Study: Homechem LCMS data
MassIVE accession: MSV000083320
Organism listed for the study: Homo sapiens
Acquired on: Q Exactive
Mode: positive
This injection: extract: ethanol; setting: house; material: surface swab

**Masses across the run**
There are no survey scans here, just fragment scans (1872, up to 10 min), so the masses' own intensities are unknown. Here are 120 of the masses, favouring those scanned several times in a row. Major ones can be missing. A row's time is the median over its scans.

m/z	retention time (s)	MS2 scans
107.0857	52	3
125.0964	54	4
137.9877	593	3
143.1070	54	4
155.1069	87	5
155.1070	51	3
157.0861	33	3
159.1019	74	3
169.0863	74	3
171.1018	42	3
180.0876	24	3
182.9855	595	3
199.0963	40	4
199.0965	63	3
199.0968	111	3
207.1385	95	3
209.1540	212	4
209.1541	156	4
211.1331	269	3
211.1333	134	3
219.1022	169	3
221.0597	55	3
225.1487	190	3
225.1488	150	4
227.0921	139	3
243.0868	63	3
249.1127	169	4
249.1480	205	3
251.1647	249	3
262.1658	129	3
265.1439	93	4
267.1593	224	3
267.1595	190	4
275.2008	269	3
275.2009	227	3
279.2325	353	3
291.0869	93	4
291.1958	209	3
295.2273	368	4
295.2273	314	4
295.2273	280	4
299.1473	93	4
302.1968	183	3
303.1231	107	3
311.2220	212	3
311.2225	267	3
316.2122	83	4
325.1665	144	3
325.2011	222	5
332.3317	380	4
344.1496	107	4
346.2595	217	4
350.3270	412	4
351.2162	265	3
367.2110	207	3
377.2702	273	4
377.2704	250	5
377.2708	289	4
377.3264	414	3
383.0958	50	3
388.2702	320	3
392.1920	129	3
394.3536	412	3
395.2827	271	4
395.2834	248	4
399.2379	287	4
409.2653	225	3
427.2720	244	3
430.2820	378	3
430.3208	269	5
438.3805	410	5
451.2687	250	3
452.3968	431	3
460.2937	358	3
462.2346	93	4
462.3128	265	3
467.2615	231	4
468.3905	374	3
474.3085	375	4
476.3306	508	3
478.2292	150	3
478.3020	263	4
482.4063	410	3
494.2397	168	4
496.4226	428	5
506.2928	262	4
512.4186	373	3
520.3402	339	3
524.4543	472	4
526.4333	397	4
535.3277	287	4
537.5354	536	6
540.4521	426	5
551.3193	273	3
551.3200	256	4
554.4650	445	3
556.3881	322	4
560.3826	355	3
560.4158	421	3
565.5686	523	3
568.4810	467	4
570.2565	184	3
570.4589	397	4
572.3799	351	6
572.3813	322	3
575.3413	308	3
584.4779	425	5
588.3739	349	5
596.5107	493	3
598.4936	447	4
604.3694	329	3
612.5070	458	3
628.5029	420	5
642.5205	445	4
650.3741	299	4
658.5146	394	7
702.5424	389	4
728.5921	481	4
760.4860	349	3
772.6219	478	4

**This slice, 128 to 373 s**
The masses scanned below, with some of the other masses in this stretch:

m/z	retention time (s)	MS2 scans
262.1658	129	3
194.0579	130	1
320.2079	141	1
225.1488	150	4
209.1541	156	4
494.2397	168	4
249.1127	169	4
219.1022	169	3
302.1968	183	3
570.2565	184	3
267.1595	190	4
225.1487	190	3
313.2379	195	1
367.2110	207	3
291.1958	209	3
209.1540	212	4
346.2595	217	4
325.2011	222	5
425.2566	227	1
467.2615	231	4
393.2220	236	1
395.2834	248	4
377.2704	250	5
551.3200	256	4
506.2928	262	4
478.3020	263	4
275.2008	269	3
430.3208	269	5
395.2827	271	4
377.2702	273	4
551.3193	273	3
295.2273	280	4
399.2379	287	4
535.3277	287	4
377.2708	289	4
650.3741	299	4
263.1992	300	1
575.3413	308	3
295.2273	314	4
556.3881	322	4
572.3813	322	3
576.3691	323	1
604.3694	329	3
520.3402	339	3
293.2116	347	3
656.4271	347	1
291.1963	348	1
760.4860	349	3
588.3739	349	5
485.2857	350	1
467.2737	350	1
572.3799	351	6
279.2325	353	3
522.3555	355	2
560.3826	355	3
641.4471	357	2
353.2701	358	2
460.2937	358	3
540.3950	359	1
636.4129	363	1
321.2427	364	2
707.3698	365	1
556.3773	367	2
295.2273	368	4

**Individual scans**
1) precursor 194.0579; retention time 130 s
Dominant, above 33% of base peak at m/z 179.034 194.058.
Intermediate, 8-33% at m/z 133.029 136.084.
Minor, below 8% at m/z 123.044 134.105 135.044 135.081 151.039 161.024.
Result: Reads as calcium adduct ion (CaC4H14N2O4+).

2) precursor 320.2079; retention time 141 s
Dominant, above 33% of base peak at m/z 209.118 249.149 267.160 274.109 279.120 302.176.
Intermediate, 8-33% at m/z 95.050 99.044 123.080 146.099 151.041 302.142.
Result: Low-mass fragments fit 99.044 C5H7O2+, 95.050 C6H7O+.

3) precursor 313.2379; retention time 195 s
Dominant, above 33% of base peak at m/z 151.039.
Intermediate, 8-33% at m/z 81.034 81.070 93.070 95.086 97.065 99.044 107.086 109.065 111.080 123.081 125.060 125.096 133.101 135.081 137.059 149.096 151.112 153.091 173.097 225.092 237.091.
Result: Ion C18H33O4+, likely [M+H]+ of C18H32O4; structure open.
Annotated peaks:
153.091 C9H13O2+
151.112 C10H15O+
149.096 C10H13O+
137.059 C8H9O2+
133.101 C10H13+
125.060 C7H9O2+
111.080 C7H11O+
109.065 C7H9O+
107.086 C8H11+
99.044 C5H7O2+
97.065 C6H9O+
95.086 C7H11+
93.070 C7H9+
81.070 C6H9+
81.034 C5H5O+

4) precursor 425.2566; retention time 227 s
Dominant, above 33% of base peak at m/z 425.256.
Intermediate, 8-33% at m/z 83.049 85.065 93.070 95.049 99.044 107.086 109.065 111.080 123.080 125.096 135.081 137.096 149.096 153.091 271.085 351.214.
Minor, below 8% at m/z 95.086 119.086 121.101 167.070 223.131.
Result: Low-mass fragments fit 149.096 C10H13O+, 137.096 C9H13O+, 119.086 C9H11+, 111.080 C7H11O+, 109.065 C7H9O+, 107.086 C8H11+, 99.044 C5H7O2+, 95.086 C7H11+, 95.049 C6H7O+, 93.070 C7H9+, 85.065 C5H9O+, 83.049 C5H7O+.

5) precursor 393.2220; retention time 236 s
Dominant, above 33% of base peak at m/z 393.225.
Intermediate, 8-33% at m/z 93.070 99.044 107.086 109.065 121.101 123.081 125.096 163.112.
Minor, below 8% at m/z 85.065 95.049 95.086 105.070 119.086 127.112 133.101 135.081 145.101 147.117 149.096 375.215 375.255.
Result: Low-mass fragments fit 163.112 C11H15O+, 149.096 C10H13O+, 147.117 C11H15+, 145.101 C11H13+, 133.101 C10H13+, 127.112 C8H15O+, 119.086 C9H11+, 109.065 C7H9O+, 107.086 C8H11+, 105.070 C8H9+, 99.044 C5H7O2+, 95.086 C7H11+, 95.049 C6H7O+, 93.070 C7H9+, 85.065 C5H9O+. Tentative formulas, best first: C17H33N2O8+ 0.27; C21H33N2O3S+ 0.12.

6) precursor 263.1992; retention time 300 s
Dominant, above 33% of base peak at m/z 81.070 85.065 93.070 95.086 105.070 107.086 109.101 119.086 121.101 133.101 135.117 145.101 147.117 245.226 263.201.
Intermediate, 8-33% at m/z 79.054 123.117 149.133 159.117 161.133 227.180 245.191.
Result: Low-mass fragments fit 161.133 C12H17+, 159.117 C12H15+, 149.133 C11H17+, 147.117 C11H15+, 145.101 C11H13+, 135.117 C10H15+, 133.101 C10H13+, 123.117 C9H15+, 119.086 C9H11+, 109.101 C8H13+, 107.086 C8H11+, 105.070 C8H9+, 95.086 C7H11+, 93.070 C7H9+, 85.065 C5H9O+, 81.070 C6H9+, 79.054 C6H7+.

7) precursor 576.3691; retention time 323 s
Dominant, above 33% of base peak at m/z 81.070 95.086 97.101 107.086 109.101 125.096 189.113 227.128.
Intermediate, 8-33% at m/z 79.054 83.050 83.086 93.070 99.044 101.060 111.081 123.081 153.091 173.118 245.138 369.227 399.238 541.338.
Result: Low-mass fragments fit 173.118 C9H17O3+, 111.081 C7H11O+, 109.101 C8H13+, 107.086 C8H11+, 101.060 C5H9O2+, 99.044 C5H7O2+, 97.101 C7H13+, 95.086 C7H11+, 93.070 C7H9+, 83.086 C6H11+, 83.050 C5H7O+, 81.070 C6H9+, 79.054 C6H7+.

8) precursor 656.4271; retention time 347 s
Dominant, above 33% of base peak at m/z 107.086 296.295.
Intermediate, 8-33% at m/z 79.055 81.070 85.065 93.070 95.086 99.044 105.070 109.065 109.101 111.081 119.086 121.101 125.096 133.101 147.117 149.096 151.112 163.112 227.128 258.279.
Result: Low-mass fragments fit 163.112 C11H15O+, 151.112 C10H15O+, 149.096 C10H13O+, 147.117 C11H15+, 133.101 C10H13+, 119.086 C9H11+, 111.081 C7H11O+, 109.101 C8H13+, 109.065 C7H9O+, 107.086 C8H11+, 105.070 C8H9+, 99.044 C5H7O2+, 95.086 C7H11+, 93.070 C7H9+, 85.065 C5H9O+, 81.070 C6H9+, 79.055 C6H7+. Tentative formulas, best first: C33H64NNaO8P+ 0.12.

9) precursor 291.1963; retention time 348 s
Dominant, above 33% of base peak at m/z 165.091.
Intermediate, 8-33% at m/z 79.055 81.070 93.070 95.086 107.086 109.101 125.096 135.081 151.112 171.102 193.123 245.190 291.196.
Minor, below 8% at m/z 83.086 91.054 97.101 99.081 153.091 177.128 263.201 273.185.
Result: The ion is C18H27O3+.
Annotated peaks:
291.196 precursor
273.185 C18H25O2+ (H2O lost)
263.201 C17H27O2+ (CO lost)
245.190 C17H25O+ (CH2O2 lost)
193.123 C12H17O2+ (C6H10O lost)
177.128 C12H17O+
171.102 C9H15O3+
165.091 C10H13O2+
153.091 C9H13O2+
151.112 C10H15O+
109.101 C8H13+
107.086 C8H11+
99.081 C6H11O+
97.101 C7H13+
95.086 C7H11+
93.070 C7H9+
91.054 C7H7+
83.086 C6H11+
81.070 C6H9+
79.055 C6H7+

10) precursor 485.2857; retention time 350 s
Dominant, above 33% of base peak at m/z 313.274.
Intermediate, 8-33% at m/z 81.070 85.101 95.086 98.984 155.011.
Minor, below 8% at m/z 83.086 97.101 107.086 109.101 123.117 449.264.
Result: Low-mass fragments fit 109.101 C8H13+, 95.086 C7H11+, 85.101 C6H13+, 83.086 C6H11+, 81.070 C6H9+. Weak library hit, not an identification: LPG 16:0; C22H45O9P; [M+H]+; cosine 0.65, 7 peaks.

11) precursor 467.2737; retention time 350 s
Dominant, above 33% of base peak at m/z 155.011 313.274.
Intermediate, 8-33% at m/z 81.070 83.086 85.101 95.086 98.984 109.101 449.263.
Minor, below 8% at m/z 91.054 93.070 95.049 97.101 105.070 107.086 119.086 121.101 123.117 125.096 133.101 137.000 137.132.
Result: Neutral losses: H2O to 449.263. Tentative formulas, best first: C22H40N2NaO7+ 0.58. Top candidate: [M+Na]+ of C22H40N2O7. If C22H40N2NaO7+: fragment formulas: 449.263 C22H38N2NaO6+, 313.274 C19H37O3+, 133.101 C10H13+, 123.117 C9H15+, 109.101 C8H13+, 107.086 C8H11+, 97.101 C7H13+, 95.086 C7H11+, 93.070 C7H9+, 85.101 C6H13+, 83.086 C6H11+, 81.070 C6H9+.

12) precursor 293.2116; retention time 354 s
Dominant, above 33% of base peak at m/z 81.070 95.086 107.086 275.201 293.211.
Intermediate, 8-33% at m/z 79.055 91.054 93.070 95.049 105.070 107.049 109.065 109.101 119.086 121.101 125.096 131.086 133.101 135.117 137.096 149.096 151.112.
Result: The ion is C18H29O3+. Likely class: Fatty Acyls.
Annotated peaks:
293.211 precursor
275.201 C18H27O2+ (H2O lost)
151.112 C10H15O+
149.096 C10H13O+
137.096 C9H13O+
135.117 C10H15+
133.101 C10H13+
131.086 C10H11+
119.086 C9H11+
109.101 C8H13+
109.065 C7H9O+
107.086 C8H11+
107.049 C7H7O+
105.070 C8H9+
95.086 C7H11+
95.049 C6H7O+
93.070 C7H9+
91.054 C7H7+
81.070 C6H9+
79.055 C6H7+

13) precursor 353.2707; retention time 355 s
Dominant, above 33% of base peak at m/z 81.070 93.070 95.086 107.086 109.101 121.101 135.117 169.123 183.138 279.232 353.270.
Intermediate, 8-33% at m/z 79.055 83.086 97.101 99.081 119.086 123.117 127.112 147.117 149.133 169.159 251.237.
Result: The ion is C21H37O4+.
Annotated peaks:
353.270 precursor
279.232 C18H31O2+ (C3H6O2 lost)
251.237 C17H31O+
183.138 C11H19O2+
169.159 C11H21O+
169.123 C10H17O2+
149.133 C11H17+
147.117 C11H15+
135.117 C10H15+
127.112 C8H15O+
123.117 C9H15+
119.086 C9H11+
109.101 C8H13+
107.086 C8H11+
99.081 C6H11O+
97.101 C7H13+
95.086 C7H11+
93.070 C7H9+
83.086 C6H11+
81.070 C6H9+
79.055 C6H7+

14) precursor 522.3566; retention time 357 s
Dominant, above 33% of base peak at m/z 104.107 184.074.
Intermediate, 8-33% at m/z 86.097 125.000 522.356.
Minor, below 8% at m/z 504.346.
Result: [M+H]+ of LPC 18:1, C26H52NO7P (rule-based lipid annotation).
Annotated peaks:
522.356 precursor
504.346 C26H51NO6P+ (H2O lost)
184.074 C5H15NO4P+
125.000 C2H6O4P+
104.107 C5H14NO+
86.097 C5H12N+

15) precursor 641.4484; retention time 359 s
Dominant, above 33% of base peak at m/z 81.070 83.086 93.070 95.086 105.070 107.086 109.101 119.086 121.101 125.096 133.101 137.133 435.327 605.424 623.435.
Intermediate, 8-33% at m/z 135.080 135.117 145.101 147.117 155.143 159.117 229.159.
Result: C32H65O12+ fits the precursor's mass; [M+H]+ of C32H64O12. Structure not assigned.
Annotated peaks:
623.435 C32H63O11+ (H2O lost)
605.424 C32H61O10+ (2 H2O lost)
229.159 C16H21O+
159.117 C12H15+
155.143 C10H19O+
147.117 C11H15+
145.101 C11H13+
137.133 C10H17+
135.117 C10H15+
133.101 C10H13+
119.086 C9H11+
109.101 C8H13+
107.086 C8H11+
105.070 C8H9+
95.086 C7H11+
93.070 C7H9+
83.086 C6H11+
81.070 C6H9+

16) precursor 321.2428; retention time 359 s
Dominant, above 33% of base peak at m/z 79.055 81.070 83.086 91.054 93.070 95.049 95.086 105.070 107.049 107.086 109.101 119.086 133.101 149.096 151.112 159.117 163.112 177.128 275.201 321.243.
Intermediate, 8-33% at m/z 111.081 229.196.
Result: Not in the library, but it fragments like FA 18:4;O offset by +28.0313 = +C2H4. That gives C20H32O3 ([M+H]+). Most simply C2H4 more (chain two carbons longer, or two methyls), position undetermined. The link is tentative.
Annotated peaks:
321.243 precursor
275.201 C18H27O2+ (C2H6O lost)
229.196 C17H25+ (C3H8O3 lost)
177.128 C12H17O+
163.112 C11H15O+
159.117 C12H15+
151.112 C10H15O+
149.096 C10H13O+
133.101 C10H13+
119.086 C9H11+
111.081 C7H11O+
109.101 C8H13+
107.086 C8H11+
107.049 C7H7O+
105.070 C8H9+
95.086 C7H11+
95.049 C6H7O+
93.070 C7H9+
91.054 C7H7+
83.086 C6H11+
81.070 C6H9+
79.055 C6H7+

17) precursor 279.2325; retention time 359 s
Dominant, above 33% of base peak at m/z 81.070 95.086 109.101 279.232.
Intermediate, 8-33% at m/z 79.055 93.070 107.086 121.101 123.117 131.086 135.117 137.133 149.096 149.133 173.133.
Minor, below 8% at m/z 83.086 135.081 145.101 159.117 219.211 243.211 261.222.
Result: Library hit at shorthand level: FA 18:3 | C18H30O2 | [M+H]+.
Annotated peaks:
279.232 precursor
261.222 C18H29O+ (H2O lost)
243.211 C18H27+ (2 H2O lost)
149.133 C11H17+
149.096 C10H13O+
145.101 C11H13+
137.133 C10H17+
135.117 C10H15+
131.086 C10H11+
123.117 C9H15+
109.101 C8H13+
107.086 C8H11+
95.086 C7H11+
93.070 C7H9+
83.086 C6H11+
81.070 C6H9+
79.055 C6H7+

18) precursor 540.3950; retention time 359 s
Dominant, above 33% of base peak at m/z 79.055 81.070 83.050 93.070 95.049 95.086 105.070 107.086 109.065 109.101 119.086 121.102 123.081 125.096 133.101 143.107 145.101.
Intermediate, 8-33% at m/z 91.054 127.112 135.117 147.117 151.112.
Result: Low-mass fragments fit 147.117 C11H15+, 145.101 C11H13+, 143.107 C8H15O2+, 135.117 C10H15+, 133.101 C10H13+, 127.112 C8H15O+, 119.086 C9H11+, 109.101 C8H13+, 109.065 C7H9O+, 107.086 C8H11+, 105.070 C8H9+, 95.086 C7H11+, 95.049 C6H7O+, 93.070 C7H9+, 91.054 C7H7+, 83.050 C5H7O+, 81.070 C6H9+, 79.055 C6H7+. Often a marker: 91.054 (benzyl or tropylium); isomers are possible.

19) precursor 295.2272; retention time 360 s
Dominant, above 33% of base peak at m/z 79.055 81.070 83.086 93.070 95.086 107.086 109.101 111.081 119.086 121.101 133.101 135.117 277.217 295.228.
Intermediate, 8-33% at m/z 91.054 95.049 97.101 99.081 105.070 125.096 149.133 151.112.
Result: The ion is C18H31O3+.
Annotated peaks:
295.228 precursor
277.217 C18H29O2+ (H2O lost)
151.112 C10H15O+
149.133 C11H17+
135.117 C10H15+
133.101 C10H13+
119.086 C9H11+
111.081 C7H11O+
109.101 C8H13+
107.086 C8H11+
105.070 C8H9+
99.081 C6H11O+
97.101 C7H13+
95.086 C7H11+
95.049 C6H7O+
93.070 C7H9+
91.054 C7H7+
83.086 C6H11+
81.070 C6H9+
79.055 C6H7+

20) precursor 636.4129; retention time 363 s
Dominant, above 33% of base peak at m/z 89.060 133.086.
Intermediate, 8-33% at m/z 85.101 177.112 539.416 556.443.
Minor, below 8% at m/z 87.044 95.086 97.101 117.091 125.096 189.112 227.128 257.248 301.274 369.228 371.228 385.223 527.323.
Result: Tentative formulas, best first: C35H58NO9+ 0.65. Top candidate: [M+NH4]+ of C35H54O9. If C35H58NO9+: assigned ions: 527.323 C28H47O9+, 371.228 C16H35O9+, 369.228 C20H33O6+, 301.274 C18H37O3+, 257.248 C16H33O2+, 227.128 C12H19O4+, 189.112 C9H17O4+, 117.091 C6H13O2+, 97.101 C7H13+, 95.086 C7H11+, 87.044 C4H7O2+, 85.101 C6H13+.

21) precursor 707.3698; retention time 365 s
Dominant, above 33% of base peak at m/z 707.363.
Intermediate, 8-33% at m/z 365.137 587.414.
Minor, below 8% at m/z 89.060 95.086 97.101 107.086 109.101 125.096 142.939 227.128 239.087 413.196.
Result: Low-mass fragments fit 89.060 C4H9O2+. Tentative formulas, best first: C34H61O11P2+ 0.18.

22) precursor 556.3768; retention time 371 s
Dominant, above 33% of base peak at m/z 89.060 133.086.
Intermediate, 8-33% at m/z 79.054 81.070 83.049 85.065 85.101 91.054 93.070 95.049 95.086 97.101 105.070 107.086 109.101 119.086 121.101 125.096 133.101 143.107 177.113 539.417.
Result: Tentative formulas, best first: C30H55NO6P+ 0.50. Top candidate: [M+H]+ of C30H54NO6P. If C30H55NO6P+: peaks explained: 143.107 C8H15O2+, 133.101 C10H13+, 119.086 C9H11+, 109.101 C8H13+, 107.086 C8H11+, 105.070 C8H9+, 97.101 C7H13+, 95.086 C7H11+, 95.049 C6H7O+, 93.070 C7H9+, 91.054 C7H7+, 85.101 C6H13+, 85.065 C5H9O+, 83.049 C5H7O+, 81.070 C6H9+, 79.054 C6H7+.

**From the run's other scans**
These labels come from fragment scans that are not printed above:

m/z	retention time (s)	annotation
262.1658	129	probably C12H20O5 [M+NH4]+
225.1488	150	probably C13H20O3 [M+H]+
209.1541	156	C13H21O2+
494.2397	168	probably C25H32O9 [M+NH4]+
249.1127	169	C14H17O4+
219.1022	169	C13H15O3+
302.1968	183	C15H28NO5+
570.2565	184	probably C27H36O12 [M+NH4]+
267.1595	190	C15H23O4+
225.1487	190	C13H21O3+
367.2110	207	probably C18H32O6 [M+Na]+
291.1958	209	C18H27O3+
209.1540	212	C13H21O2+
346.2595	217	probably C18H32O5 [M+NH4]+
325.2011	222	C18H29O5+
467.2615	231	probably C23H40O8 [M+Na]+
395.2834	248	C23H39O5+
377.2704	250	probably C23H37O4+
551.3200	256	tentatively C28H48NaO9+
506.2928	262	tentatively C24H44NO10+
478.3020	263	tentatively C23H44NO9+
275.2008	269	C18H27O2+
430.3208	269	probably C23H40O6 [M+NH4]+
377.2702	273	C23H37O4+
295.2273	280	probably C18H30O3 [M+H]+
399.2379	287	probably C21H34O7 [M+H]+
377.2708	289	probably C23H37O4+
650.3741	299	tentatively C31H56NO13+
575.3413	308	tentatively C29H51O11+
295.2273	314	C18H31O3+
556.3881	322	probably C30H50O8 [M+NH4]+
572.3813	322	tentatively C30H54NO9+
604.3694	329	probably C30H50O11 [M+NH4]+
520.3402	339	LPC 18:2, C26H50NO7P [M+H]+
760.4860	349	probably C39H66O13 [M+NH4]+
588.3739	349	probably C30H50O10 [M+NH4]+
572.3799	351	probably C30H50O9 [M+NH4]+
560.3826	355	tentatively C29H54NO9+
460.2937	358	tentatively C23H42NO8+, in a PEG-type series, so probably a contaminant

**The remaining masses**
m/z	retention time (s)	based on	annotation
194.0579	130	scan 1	probably a calcium adduct ion
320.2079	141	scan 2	unlabelled
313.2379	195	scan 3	probably C18H32O4 [M+H]+
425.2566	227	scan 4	unlabelled
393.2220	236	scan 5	unlabelled
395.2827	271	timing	probably [M+H-H2O]+ of the molecule that gives 430.3208 (C23H40O6)
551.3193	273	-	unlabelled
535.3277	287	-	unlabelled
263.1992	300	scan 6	unlabelled
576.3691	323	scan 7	unlabelled
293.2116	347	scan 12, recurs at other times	C18H29O3+ (perhaps background, or a peak's tail)
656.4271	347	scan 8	unlabelled
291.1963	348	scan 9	C18H27O3+
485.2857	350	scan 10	unlabelled
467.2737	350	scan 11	unlabelled
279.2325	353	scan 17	putatively FA 18:3, C18H30O2 [M+H]+
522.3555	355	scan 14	LPC 18:1, C26H52NO7P [M+H]+
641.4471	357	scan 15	probably C32H64O12 [M+H]+
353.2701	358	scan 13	C21H37O4+
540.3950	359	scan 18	unlabelled
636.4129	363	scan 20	unlabelled
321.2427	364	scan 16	probably C20H32O3 [M+H]+
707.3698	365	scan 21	unlabelled
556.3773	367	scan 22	unlabelled
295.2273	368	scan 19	C18H31O3+

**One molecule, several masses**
- At 269 s, 2 masses probably come from one molecule, C23H40O6: 430.3208 [M+NH4]+ and 395.2827 [M+H-H2O]+.